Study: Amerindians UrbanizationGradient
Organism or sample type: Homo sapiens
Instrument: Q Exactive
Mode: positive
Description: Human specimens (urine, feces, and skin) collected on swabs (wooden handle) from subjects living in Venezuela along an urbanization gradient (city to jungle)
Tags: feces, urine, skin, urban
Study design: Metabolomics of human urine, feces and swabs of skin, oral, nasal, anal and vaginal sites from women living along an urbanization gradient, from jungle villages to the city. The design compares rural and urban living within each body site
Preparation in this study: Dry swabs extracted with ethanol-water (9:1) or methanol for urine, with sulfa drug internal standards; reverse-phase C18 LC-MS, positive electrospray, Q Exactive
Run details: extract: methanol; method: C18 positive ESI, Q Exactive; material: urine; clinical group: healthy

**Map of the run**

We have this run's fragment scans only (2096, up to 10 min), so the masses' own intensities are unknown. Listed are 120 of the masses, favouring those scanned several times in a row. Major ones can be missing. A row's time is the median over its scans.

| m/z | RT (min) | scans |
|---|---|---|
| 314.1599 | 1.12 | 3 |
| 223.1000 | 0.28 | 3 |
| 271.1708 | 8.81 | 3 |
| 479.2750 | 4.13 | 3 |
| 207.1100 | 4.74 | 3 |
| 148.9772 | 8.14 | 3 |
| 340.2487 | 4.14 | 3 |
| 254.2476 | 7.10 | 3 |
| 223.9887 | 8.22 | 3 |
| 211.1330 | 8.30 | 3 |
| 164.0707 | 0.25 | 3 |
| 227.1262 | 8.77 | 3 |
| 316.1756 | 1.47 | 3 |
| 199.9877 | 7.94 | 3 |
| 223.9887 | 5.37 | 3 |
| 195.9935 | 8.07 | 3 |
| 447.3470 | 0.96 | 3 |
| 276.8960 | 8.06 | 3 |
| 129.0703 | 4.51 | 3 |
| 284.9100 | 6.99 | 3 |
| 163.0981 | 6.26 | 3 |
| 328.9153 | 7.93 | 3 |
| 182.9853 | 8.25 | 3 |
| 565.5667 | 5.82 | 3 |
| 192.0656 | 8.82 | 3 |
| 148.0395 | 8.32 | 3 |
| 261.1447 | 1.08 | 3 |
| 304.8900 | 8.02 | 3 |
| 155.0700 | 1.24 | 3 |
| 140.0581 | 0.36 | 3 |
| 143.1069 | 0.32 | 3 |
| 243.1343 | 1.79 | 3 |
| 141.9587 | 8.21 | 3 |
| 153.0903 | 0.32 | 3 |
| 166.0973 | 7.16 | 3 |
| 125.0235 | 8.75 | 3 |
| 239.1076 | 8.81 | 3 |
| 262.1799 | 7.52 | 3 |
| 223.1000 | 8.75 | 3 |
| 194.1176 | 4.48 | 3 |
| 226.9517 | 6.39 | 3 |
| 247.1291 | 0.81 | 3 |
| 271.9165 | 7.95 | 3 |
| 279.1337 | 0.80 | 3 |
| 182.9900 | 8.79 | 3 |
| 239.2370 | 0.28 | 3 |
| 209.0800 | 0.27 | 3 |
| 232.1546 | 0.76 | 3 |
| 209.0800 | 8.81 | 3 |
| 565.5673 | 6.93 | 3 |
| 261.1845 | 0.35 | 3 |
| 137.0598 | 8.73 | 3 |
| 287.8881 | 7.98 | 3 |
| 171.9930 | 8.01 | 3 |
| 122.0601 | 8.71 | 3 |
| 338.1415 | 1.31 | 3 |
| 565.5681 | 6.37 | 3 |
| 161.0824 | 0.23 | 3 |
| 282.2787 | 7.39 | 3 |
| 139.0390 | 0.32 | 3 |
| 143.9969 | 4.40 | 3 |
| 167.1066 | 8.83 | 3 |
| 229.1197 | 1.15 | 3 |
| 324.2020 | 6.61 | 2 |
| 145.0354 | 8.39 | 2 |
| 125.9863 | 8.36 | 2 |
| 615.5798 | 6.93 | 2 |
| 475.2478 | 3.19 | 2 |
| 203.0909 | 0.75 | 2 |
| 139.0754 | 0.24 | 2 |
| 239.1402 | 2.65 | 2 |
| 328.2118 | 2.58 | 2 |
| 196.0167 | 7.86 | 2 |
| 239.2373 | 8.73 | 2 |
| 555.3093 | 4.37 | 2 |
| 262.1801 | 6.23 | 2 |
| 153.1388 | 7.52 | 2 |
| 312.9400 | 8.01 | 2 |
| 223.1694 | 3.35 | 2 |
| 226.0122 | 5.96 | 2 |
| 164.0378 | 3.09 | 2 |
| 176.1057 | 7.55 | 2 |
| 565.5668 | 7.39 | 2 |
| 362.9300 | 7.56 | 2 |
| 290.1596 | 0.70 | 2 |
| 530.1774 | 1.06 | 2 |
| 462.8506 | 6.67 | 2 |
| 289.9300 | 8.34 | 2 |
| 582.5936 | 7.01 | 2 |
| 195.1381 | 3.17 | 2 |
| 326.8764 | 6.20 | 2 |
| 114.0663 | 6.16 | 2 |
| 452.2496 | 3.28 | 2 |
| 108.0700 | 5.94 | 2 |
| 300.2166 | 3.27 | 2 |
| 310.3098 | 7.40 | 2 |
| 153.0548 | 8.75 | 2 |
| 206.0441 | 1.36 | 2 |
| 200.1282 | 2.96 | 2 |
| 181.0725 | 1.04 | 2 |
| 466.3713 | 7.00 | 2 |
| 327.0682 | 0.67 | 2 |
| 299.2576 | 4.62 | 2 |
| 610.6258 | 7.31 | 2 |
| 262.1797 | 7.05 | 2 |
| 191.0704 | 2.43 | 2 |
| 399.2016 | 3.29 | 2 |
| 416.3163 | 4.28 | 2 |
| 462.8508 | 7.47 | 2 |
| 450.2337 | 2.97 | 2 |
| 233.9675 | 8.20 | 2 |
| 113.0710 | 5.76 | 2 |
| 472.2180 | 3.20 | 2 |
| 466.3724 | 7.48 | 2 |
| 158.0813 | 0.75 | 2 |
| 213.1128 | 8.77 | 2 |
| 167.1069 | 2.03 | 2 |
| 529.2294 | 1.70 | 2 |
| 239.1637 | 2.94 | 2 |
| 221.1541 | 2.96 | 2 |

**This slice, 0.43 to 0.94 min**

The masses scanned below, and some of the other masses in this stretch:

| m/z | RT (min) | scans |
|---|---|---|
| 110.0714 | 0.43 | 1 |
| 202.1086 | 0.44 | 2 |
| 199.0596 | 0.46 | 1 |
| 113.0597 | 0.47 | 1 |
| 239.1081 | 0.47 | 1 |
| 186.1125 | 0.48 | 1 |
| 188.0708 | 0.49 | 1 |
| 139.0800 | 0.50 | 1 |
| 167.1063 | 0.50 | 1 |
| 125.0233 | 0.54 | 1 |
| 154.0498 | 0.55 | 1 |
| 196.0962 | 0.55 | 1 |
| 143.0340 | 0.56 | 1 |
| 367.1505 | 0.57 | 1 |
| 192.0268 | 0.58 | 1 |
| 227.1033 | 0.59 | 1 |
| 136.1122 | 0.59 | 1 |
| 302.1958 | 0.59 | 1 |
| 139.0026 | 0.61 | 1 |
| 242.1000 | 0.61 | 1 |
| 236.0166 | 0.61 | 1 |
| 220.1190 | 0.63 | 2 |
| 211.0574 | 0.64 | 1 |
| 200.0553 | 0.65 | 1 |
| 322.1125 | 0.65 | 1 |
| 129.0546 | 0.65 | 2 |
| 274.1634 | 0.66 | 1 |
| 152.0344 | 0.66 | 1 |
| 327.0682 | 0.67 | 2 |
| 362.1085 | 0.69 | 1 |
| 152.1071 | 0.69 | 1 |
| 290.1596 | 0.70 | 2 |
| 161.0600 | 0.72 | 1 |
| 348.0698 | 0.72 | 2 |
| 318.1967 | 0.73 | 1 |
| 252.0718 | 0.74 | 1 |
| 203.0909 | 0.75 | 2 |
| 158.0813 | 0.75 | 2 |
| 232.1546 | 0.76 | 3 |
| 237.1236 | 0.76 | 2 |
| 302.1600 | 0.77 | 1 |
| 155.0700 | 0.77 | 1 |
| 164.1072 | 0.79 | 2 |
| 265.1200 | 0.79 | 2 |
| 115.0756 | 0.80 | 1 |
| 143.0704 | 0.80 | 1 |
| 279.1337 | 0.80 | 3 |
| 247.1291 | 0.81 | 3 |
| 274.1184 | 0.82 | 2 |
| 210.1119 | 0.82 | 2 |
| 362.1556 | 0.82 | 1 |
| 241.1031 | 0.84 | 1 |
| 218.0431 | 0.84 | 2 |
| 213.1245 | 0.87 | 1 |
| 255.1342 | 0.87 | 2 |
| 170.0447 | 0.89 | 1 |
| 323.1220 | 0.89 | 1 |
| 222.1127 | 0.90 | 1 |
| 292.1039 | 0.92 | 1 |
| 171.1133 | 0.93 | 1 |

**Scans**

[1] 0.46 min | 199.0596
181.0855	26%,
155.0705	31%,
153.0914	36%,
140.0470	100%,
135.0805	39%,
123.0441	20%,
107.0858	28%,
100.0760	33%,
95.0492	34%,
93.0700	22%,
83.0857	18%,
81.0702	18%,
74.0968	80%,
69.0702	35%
Ion C9H11O5+, likely [M+H]+ of C9H10O5; structure open. Likely class: Benzene and substituted derivatives.
Chance of each structure for C9H10O5 [M+H]+: 0.23 Syringic acid, COc1cc(C(=O)O)cc(OC)c1O; 0.16 3-Hydroxy-4,5-dimethoxybenzoic acid, COc1cc(C(=O)O)cc(O)c1OC; 0.61 something else
Peak assignments: 69.0702 C5H9+ loss of C4H2O5; 81.0702 C6H9+ loss of C3H2O5; 83.0857 C6H11+ loss of C3O5; 93.0700 C7H9+ loss of C2H2O5; 95.0492 C6H7O+ loss of C3H4O4; 123.0441 C7H7O2+ loss of C2H4O3; 140.0470 C7H8O3+•; 155.0705 C8H11O3+ loss of CO2

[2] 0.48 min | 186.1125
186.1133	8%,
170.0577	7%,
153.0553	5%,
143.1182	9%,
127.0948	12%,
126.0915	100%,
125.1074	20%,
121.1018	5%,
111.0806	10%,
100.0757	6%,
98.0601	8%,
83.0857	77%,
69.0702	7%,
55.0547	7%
The ion is C9H16NO3+.
Peak assignments: 55.0547 C4H7+ loss of C5H9NO3; 69.0702 C5H9+ loss of C4H7NO3; 83.0857 C6H11+ loss of C3H5NO3; 98.0601 C5H8NO+ loss of C4H8O2; 100.0757 C5H10NO+ loss of C4H6O2; 111.0806 C7H11O+ loss of C2H5NO2; 126.0915 C7H12NO+ loss of C2H4O2; 186.1133 precursor

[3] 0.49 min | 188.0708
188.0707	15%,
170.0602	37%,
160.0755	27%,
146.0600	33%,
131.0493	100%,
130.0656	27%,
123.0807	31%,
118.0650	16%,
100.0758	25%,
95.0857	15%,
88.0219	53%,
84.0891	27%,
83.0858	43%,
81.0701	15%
The ion is C11H10NO2+.
Peak assignments: 118.0650 C8H8N+ loss of C3H2O2; 130.0656 C9H8N+ loss of C2H2O2; 131.0493 C9H7O+ loss of C2H3NO; 146.0600 C9H8NO+ loss of C2H2O; 160.0755 C10H10NO+ loss of CO; 170.0602 C11H8NO+ loss of H2O; 188.0707 precursor

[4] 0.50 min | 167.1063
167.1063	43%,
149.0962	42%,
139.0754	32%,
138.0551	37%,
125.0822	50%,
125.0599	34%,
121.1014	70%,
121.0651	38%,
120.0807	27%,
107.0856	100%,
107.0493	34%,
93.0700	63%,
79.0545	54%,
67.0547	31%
Precursor ion composition C10H15O2+; no structure assigned.
Peak assignments: 67.0547 C5H7+ loss of C5H8O2; 79.0545 C6H7+ loss of C4H8O2; 93.0700 C7H9+ loss of C3H6O2; 107.0493 C7H7O+ loss of C3H8O; 107.0856 C8H11+ loss of C2H4O2; 121.0651 C8H9O+ loss of C2H6O; 121.1014 C9H13+ loss of CH2O2; 125.0599 C7H9O2+ loss of C3H6; 139.0754 C8H11O2+ loss of C2H4; 149.0962 C10H13O+ loss of H2O; 167.1063 precursor

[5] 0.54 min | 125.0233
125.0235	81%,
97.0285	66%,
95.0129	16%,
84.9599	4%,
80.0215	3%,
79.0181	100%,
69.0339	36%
The ion is C6H5O3+.
Peak assignments: 69.0339 C4H5O+ loss of C2O2; 79.0181 C5H3O+ loss of CH2O2; 95.0129 C5H3O2+ loss of CH2O; 97.0285 C5H5O2+ loss of CO; 125.0235 precursor

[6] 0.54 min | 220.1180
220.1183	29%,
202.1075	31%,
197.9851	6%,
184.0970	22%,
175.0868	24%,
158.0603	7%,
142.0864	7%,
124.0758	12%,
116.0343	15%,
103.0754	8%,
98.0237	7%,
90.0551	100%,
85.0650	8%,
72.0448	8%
C9H17NO5, seen as [M+H]+. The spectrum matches pantothenic acid, CC(C)(CO)C(O)C(=O)NCCC(=O)O (MSI level 2).
Peak assignments: 72.0448 C3H6NO+ loss of C6H12O4; 85.0650 C5H9O+ loss of C4H9NO4; 90.0551 C3H8NO2+ loss of C6H10O3; 98.0237 C4H4NO2+; 103.0754 C5H11O2+ (*C(O)C(C)(C)CO); 116.0343 C4H6NO3+ (*C(=O)NCCC(=O)O); 124.0758 C7H10NO+; 142.0864 C7H12NO2+ loss of C2H6O3; 184.0970 C9H14NO3+ loss of 2 H2O; 202.1075 C9H16NO4+ loss of H2O; 220.1183 precursor

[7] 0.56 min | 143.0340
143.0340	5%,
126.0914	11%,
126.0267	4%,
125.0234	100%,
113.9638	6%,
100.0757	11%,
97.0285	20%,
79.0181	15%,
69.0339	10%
Ion C6H7O4+, likely [M+H]+ of C6H6O4; structure open.
Chance of each structure for C6H6O4 [M+H]+: 0.17 5-hydroxymethyl-2-furancarboxylic acid, O=C(O)c1ccc(CO)o1; 0.09 cis,cis-muconic acid, O=C(O)C=CC=CC(=O)O; 0.74 something else
Peak assignments: 69.0339 C4H5O+ loss of C2H2O3; 79.0181 C5H3O+ loss of CH2O2 + H2O; 97.0285 C5H5O2+ loss of CH2O2; 125.0234 C6H5O3+ loss of H2O; 143.0340 precursor

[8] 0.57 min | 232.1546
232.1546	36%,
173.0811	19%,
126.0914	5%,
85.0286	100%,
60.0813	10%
[M+H]+ of CAR 4:0, C11H21NO4 (rule-based lipid annotation).
Peak assignments: 60.0813 C3H10N+ loss of C8H12O4; 85.0286 C4H5O2+ loss of C7H17NO2; 126.0914 C7H12NO+ loss of C4H10O3; 173.0811 C8H13O4+ loss of C3H9N; 232.1546 precursor

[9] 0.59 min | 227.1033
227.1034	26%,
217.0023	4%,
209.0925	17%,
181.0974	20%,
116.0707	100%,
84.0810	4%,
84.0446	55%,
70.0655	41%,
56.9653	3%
Neutral formula C10H14N2O4 ([M+H]+); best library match PyroGlu-Pro, SMILES O=C1CCC(C(=O)N2CCCC2C(=O)O)N1.
Peak assignments: 70.0655 C4H8N+ pyrrolinium (proline/pyrrolidine immonium); 84.0446 C4H6NO+ (*C1CCC(=O)N1); 84.0810 C5H10N+ loss of C5H5NO4; 116.0707 C5H10NO2+ loss of C5H5NO2; 181.0974 C9H13N2O2+ loss of CH2O2; 209.0925 C10H13N2O3+ loss of H2O; 227.1034 precursor

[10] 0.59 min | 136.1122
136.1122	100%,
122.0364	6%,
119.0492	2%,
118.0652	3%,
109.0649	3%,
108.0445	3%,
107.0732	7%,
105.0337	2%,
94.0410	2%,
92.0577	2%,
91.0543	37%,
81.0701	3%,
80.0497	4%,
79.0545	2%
The ion is C9H14N+.
Peak assignments: 79.0545 C6H7+ loss of C3H7N; 80.0497 C5H6N+ loss of C4H8; 81.0701 C6H9+ loss of C3H5N; 91.0543 C7H7+ loss of C2H7N; 107.0732 C7H9N+•; 136.1122 precursor

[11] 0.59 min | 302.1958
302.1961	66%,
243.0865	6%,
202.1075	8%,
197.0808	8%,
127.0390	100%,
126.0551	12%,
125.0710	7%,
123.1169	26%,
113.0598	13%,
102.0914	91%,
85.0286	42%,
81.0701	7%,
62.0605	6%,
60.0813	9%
acylcarnitine; CAR 8:1;O; C15H27NO5; [M+H]+. The places of the oxygens and of any double bond are not determined.
Peak assignments: 60.0813 C3H10N+; 62.0605 C2H8NO+; 81.0701 C6H9+; 85.0286 C4H5O2+; 102.0914 C5H12NO+; 113.0598 C6H9O2+ loss of C9H19NO3; 123.1169 C9H15+ loss of C6H13NO5; 126.0551 C6H8NO2+ loss of C9H20O3; 127.0390 C6H7O3+ loss of C9H21NO2; 202.1075 C9H16NO4+ loss of C6H12O; 302.1961 precursor

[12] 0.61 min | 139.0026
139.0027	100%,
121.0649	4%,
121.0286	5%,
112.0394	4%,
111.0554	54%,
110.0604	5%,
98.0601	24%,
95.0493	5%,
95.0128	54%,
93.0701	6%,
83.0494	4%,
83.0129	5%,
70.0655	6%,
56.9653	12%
Precursor loses CO2 to 95.0128. By mass alone: 95.0128 C5H3O2+, 83.0129 C4H3O2+.

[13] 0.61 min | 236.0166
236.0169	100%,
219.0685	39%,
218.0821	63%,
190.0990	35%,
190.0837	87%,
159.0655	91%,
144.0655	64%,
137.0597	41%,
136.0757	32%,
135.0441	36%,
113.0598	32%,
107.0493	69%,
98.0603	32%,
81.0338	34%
By mass alone: 81.0338 C5H5O+.

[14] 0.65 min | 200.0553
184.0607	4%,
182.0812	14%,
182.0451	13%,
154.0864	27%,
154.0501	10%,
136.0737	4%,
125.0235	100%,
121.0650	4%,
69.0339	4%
Ion C8H10NO5+, likely [M+H]+ of C8H9NO5; structure open. Likely class: Carboxylic acids and derivatives.
Chance of each structure for C8H9NO5 [M+H]+: 0.28 5-(Hydroxymethyl-2-furoyl)glycine, O=C(O)CNC(=O)c1ccc(CO)o1; 0.72 something else
Peak assignments: 69.0339 C4H5O+ loss of C4H5NO4; 125.0235 C6H5O3+ loss of C2H5NO2; 154.0501 C7H8NO3+ loss of CH2O2; 182.0451 C8H8NO4+ loss of H2O

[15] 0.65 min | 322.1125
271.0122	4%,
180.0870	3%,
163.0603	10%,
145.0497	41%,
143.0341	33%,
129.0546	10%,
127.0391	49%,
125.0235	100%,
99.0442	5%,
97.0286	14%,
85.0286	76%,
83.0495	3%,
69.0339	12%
Ion C12H20NO9+, likely [M+NH4]+ of C12H16O9; structure open.
Peak assignments: 69.0339 C4H5O+; 85.0286 C4H5O2+; 97.0286 C5H5O2+; 99.0442 C5H7O2+; 125.0235 C6H5O3+ loss of C6H15NO6; 127.0391 C6H7O3+ loss of C6H13NO6; 129.0546 C6H9O3+ loss of C6H11NO6; 143.0341 C6H7O4+ loss of C6H13NO5; 145.0497 C6H9O4+ loss of C6H11NO5; 163.0603 C6H11O5+ loss of C6H9NO4

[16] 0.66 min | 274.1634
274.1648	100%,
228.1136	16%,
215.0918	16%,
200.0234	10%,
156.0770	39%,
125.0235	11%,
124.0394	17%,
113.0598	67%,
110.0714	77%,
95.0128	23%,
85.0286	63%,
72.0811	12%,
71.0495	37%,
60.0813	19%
Fragments are those of a acylcarnitine. Mass fits CAR 6:1;O, C13H23NO5, as [M+H]+. The places of the oxygens and of any double bond are not determined.
Peak assignments: 60.0813 C3H10N+; 71.0495 C4H7O+; 72.0811 C4H10N+; 85.0286 C4H5O2+ loss of C9H19NO3; 95.0128 C5H3O2+; 113.0598 C6H9O2+ loss of C7H15NO3; 124.0394 C6H6NO2+; 125.0235 C6H5O3+; 215.0918 C10H15O5+ loss of C3H9N; 274.1648 precursor

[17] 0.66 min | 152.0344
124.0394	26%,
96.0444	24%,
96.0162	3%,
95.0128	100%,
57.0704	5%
The ion is C7H6NO3+.
Peak assignments: 95.0128 C5H3O2+ loss of C2H3NO; 96.0444 C5H6NO+ loss of C2O2; 124.0394 C6H6NO2+ loss of CO

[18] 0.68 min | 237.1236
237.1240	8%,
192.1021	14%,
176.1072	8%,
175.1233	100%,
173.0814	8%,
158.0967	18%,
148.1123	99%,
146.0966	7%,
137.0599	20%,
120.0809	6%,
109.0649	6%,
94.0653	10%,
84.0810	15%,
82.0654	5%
The ion is C12H17N2O3+.
Chance of each structure for C12H18N2O4 [M+H-H2O]+: 0.25 pyrraline, NC(CCCCn1c(C=O)ccc1CO)C(=O)O; 0.75 something else
Peak assignments: 82.0654 C5H8N+ loss of C7H9NO3; 84.0810 C5H10N+ loss of C7H7NO3; 94.0653 C6H8N+ loss of C6H9NO3; 109.0649 C7H9O+ loss of C5H8N2O2; 120.0809 C8H10N+ loss of C4H7NO3; 137.0599 C8H9O2+ loss of C4H8N2O; 146.0966 C10H12N+ loss of C2H5NO3; 148.1123 C10H14N+ loss of C2H3NO3; 158.0967 C11H12N+ loss of CH5NO3; 175.1233 C11H15N2+ loss of CH2O3; 176.1072 C11H14NO+ loss of CH3NO2; 192.1021 C11H14NO2+ loss of CH3NO; 237.1240 precursor

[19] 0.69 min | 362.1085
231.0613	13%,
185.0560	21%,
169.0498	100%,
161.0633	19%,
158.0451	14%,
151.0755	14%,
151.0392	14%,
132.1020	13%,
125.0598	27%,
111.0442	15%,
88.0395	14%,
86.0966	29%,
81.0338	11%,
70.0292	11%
The ion is C14H20NO10+.
Peak assignments: 81.0338 C5H5O+; 111.0442 C6H7O2+; 125.0598 C7H9O2+; 151.0392 C8H7O3+; 151.0755 C9H11O2+; 158.0451 C6H8NO4+; 169.0498 C8H9O4+ loss of C6H11NO6

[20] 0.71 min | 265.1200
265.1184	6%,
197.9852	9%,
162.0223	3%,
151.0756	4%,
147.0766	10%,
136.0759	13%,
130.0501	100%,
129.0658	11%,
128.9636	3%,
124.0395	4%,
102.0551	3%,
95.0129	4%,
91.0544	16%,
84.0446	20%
Level 2: Phenylacetylglutamine | C13H16N2O4 | [M+H]+ | NC(=O)CCC(NC(=O)Cc1ccccc1)C(=O)O. Compound class: Organic acids and derivatives / Carboxylic acids and derivatives.
Peak assignments: 84.0446 C4H6NO+ loss of C9H11NO3; 91.0544 C7H7+ benzyl/tropylium; 102.0551 C4H8NO2+ loss of C9H9NO2; 129.0658 C5H9N2O2+ loss of C8H8O2; 130.0501 C5H8NO3+ (*C(CCC(N)=O)C(=O)O); 136.0759 C8H10NO+ (*NC(=O)Cc1ccccc1); 147.0766 C5H11N2O3+ (*NC(CCC(N)=O)C(=O)O); 265.1184 precursor

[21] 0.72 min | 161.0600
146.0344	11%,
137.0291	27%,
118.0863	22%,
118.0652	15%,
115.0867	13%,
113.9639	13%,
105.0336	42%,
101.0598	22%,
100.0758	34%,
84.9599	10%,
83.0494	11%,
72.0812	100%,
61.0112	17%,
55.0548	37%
Best ion formula, uncertain: C10H9O2+. Some main peaks are unassigned, so the spectrum may be mixed.

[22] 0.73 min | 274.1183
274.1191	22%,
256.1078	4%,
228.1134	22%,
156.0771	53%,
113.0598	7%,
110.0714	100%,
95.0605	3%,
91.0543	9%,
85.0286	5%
Level 2: C14H15N3O3 | [M+H]+ | O=C(Cc1ccccc1)NC(Cc1cnc[nH]1)C(=O)O.
Peak assignments: 91.0543 C7H7+ benzyl/tropylium; 95.0605 C5H7N2+ loss of C9H9NO3; 110.0714 C5H8N3+ histidine immonium; 156.0771 C6H10N3O2+ (*NC(Cc1cnc[nH]1)C(=O)O); 228.1134 C13H14N3O+ loss of CH2O2; 256.1078 C14H14N3O2+ loss of H2O; 274.1191 precursor

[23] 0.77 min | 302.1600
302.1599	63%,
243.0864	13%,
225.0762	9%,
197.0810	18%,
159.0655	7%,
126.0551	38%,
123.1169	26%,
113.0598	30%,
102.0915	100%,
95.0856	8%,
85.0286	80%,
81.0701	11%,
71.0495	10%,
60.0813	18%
acylcarnitine; CAR 7:2;O2; C14H23NO6; [M+H]+.
Peak assignments: 60.0813 C3H10N+; 71.0495 C4H7O+; 81.0701 C6H9+; 85.0286 C4H5O2+; 95.0856 C7H11+; 102.0915 C5H12NO+; 113.0598 C6H9O2+ loss of C8H15NO4; 123.1169 C9H15+ loss of C5H9NO6; 126.0551 C6H8NO2+ loss of C8H16O4; 159.0655 C7H11O4+ loss of C7H13NO2; 197.0810 C10H13O4+ loss of C4H11NO2; 225.0762 C11H13O5+; 243.0864 C11H15O6+ loss of C3H9N; 302.1599 precursor

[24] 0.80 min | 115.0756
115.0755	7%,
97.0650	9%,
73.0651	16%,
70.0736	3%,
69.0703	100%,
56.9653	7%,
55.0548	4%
Ion C6H11O2+, likely [M+H]+ of C6H10O2; structure open. Likely class: Lactones.
Chance of each structure for C6H10O2 [M+H]+: 0.27 Caprolactone, O=C1CCCCCO1; 0.05 5-Hexanolide, CC1CCCC(=O)O1; 0.04 Gamma-Caprolactone, CCC1CCC(=O)O1; 0.64 something else
Peak assignments: 55.0548 C4H7+ loss of C2H4O2; 69.0703 C5H9+ loss of CH2O2; 73.0651 C4H9O+ loss of C2H2O; 97.0650 C6H9O+ loss of H2O; 115.0755 precursor

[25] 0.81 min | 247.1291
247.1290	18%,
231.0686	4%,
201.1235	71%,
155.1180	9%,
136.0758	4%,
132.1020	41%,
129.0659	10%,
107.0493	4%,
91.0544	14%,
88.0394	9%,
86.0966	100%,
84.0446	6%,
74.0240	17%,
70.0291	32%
Ion C10H19N2O5+, likely [M+H]+ of C10H18N2O5; structure open.
Chance of each structure for C10H18N2O5 [M+H]+: 0.43 beta-Aspartylleucine, CC(C)CC(NC(=O)CC(N)C(=O)O)C(=O)O; 0.03 Asp-Ile, CCC(C)C(NC(=O)C(N)CC(=O)O)C(=O)O; 0.54 something else
Peak assignments: 70.0291 C3H4NO+ loss of C7H15NO4; 74.0240 C2H4NO2+ loss of C8H15NO3; 84.0446 C4H6NO+ loss of C6H13NO4; 86.0966 C5H12N+ loss of C5H7NO5; 88.0394 C3H6NO2+ loss of C7H13NO3; 91.0544 C7H7+; 107.0493 C7H7O+; 129.0659 C5H9N2O2+ loss of C5H10O3; 132.1020 C6H14NO2+ loss of C4H5NO3; 155.1180 C8H15N2O+ loss of C2H4O4; 201.1235 C9H17N2O3+ loss of CH2O2; 247.1290 precursor

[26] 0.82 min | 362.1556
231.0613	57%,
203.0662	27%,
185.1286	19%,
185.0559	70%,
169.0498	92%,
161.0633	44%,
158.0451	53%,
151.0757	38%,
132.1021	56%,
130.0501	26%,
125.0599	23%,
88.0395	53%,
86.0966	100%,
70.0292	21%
Ion C14H24N3O8+, likely [M+H]+ of C14H23N3O8; structure open. Likely class: Polypeptides.
Chance of each structure for C14H23N3O8 [M+H]+: 0.13 Asp-Asp-Ile, CCC(C)C(NC(=O)C(CC(=O)O)NC(=O)C(N)CC(=O)O)C(=O)O; 0.11 Asp-Asp-Leu, CC(C)CC(NC(=O)C(CC(=O)O)NC(=O)C(N)CC(=O)O)C(=O)O; 0.76 something else
Peak assignments: 70.0292 C3H4NO+; 86.0966 C5H12N+; 88.0395 C3H6NO2+; 125.0599 C7H9O2+; 130.0501 C5H8NO3+; 132.1021 C6H14NO2+; 151.0757 C9H11O2+; 158.0451 C6H8NO4+; 169.0498 C8H9O4+ loss of C6H15N3O4; 185.0559 C7H9N2O4+ loss of C7H15NO4; 185.1286 C9H17N2O2+ loss of C5H7NO6; 203.0662 C7H11N2O5+ loss of C7H13NO3; 231.0613 C8H11N2O6+ loss of C6H13NO2

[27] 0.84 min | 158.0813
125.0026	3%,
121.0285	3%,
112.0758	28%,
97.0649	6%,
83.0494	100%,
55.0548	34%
Ion C7H12NO3+, likely [M+H]+ of C7H11NO3; structure open.
Chance of each structure for C7H11NO3 [M+H]+: 0.18 Tiglylglycine, CC=C(C)C(=O)NCC(=O)O; 0.07 CC(C)=CC(=O)NCC(=O)O; 0.75 something else
Peak assignments: 55.0548 C4H7+ loss of C3H5NO3; 83.0494 C5H7O+ loss of C2H5NO2; 97.0649 C6H9O+ loss of CH3NO2; 112.0758 C6H10NO+ loss of CH2O2

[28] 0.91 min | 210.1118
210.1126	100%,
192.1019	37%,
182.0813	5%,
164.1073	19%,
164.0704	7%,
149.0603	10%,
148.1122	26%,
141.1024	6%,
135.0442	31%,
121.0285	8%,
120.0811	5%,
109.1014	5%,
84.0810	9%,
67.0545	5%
The ion is C11H16NO3+.
Peak assignments: 67.0545 C5H7+ loss of C6H9NO3; 84.0810 C5H10N+ loss of C6H6O3; 109.1014 C8H13+ loss of C3H3NO3; 120.0811 C8H10N+ loss of C3H6O3; 121.0285 C7H5O2+ loss of C4H11NO; 135.0442 C8H7O2+ loss of C3H9NO; 148.1122 C10H14N+ loss of CH2O3; 149.0603 C9H9O2+ loss of C2H7NO; 164.0704 C9H10NO2+ loss of C2H6O; 164.1073 C10H14NO+ loss of CH2O2; 182.0813 C9H12NO3+ loss of C2H4; 192.1019 C11H14NO2+ loss of H2O; 210.1126 precursor

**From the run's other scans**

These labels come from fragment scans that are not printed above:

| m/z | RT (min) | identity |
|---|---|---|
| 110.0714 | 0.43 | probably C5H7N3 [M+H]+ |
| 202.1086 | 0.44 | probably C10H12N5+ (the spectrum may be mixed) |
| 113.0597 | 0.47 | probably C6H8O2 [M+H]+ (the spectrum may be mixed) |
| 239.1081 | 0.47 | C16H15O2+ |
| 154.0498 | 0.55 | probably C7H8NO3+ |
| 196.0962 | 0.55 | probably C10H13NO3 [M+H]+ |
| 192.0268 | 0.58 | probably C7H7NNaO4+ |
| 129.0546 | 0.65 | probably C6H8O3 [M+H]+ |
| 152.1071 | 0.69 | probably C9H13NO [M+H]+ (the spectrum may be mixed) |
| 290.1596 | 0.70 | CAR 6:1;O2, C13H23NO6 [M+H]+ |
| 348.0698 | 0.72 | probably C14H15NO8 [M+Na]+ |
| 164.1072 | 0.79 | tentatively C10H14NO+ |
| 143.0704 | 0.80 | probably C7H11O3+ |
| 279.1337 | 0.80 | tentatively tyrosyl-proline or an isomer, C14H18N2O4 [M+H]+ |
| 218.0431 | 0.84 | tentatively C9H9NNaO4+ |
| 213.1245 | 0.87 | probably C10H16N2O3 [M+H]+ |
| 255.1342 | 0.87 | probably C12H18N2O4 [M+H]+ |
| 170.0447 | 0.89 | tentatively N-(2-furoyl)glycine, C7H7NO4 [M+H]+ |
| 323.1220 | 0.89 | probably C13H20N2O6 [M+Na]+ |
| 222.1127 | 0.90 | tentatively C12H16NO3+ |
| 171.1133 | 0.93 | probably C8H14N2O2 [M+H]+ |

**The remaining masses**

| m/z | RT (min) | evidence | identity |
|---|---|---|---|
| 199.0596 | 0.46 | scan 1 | probably C9H10O5 [M+H]+ |
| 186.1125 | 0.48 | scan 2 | C9H16NO3+ |
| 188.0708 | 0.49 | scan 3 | C11H10NO2+ |
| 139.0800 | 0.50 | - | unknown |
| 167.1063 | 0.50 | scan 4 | C10H15O2+ |
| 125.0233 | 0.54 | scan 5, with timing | probably [M+H-H2O]+ of the molecule that gives 143.0340 (C6H6O4) |
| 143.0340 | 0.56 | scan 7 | probably C6H6O4 [M+H]+ |
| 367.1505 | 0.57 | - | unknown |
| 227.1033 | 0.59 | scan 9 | putatively PyroGlu-Pro, C10H14N2O4 [M+H]+ |
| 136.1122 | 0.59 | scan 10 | C9H14N+ |
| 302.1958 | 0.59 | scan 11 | CAR 8:1;O, C15H27NO5 [M+H]+ |
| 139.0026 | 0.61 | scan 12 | unknown |
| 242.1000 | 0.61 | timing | probably [M+Na]+ of the molecule that gives 220.1190 (putatively pantothenic acid) |
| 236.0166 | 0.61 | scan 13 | unknown |
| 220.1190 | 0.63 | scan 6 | putatively pantothenic acid, C9H17NO5 [M+H]+ |
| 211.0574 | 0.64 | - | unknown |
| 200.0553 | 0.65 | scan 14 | probably C8H9NO5 [M+H]+ |
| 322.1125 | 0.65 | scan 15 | probably C12H16O9 [M+NH4]+ |
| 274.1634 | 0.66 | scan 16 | CAR 6:1;O, C13H23NO5 [M+H]+ |
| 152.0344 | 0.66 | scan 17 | C7H6NO3+ |
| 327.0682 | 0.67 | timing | probably [M+Na]+ of the molecule that gives 322.1125 (C12H16O9) |
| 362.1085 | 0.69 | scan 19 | C14H20NO10+ |
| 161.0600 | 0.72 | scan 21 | tentatively C10H9O2+ (the spectrum may be mixed) |
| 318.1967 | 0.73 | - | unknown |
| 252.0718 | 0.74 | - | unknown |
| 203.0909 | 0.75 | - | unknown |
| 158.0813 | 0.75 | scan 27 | probably C7H11NO3 [M+H]+ |
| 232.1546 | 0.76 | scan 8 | CAR 4:0, C11H21NO4 [M+H]+ |
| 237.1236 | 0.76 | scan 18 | C12H17N2O3+ |
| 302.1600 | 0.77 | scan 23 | CAR 7:2;O2, C14H23NO6 [M+H]+ |
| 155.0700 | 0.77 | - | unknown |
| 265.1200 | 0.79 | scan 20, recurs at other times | putatively Phenylacetylglutamine, C13H16N2O4 [M+H]+ (perhaps background, or a peak's tail) |
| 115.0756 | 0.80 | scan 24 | probably C6H10O2 [M+H]+ |
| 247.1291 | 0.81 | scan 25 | probably C10H18N2O5 [M+H]+ |
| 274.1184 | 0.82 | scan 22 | putatively O=C(Cc1ccccc1)NC(Cc1cnc[nH]1)C(=O)O, C14H15N3O3 [M+H]+ |
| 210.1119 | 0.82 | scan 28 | C11H16NO3+ |
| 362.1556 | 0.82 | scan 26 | probably C14H23N3O8 [M+H]+ |
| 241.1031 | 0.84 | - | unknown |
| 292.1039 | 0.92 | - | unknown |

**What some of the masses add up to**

- At 0.56 min, 2 masses probably come from one molecule, C6H6O4: 143.0340 [M+H]+ and 125.0233 [M+H-H2O]+.
- At 0.63 min, 2 masses probably come from one molecule, putatively pantothenic acid (C9H17NO5): 220.1190 [M+H]+ and 242.1000 [M+Na]+.
- At 0.65 min, 2 masses probably come from one molecule, C12H16O9: 322.1125 [M+NH4]+ and 327.0682 [M+Na]+.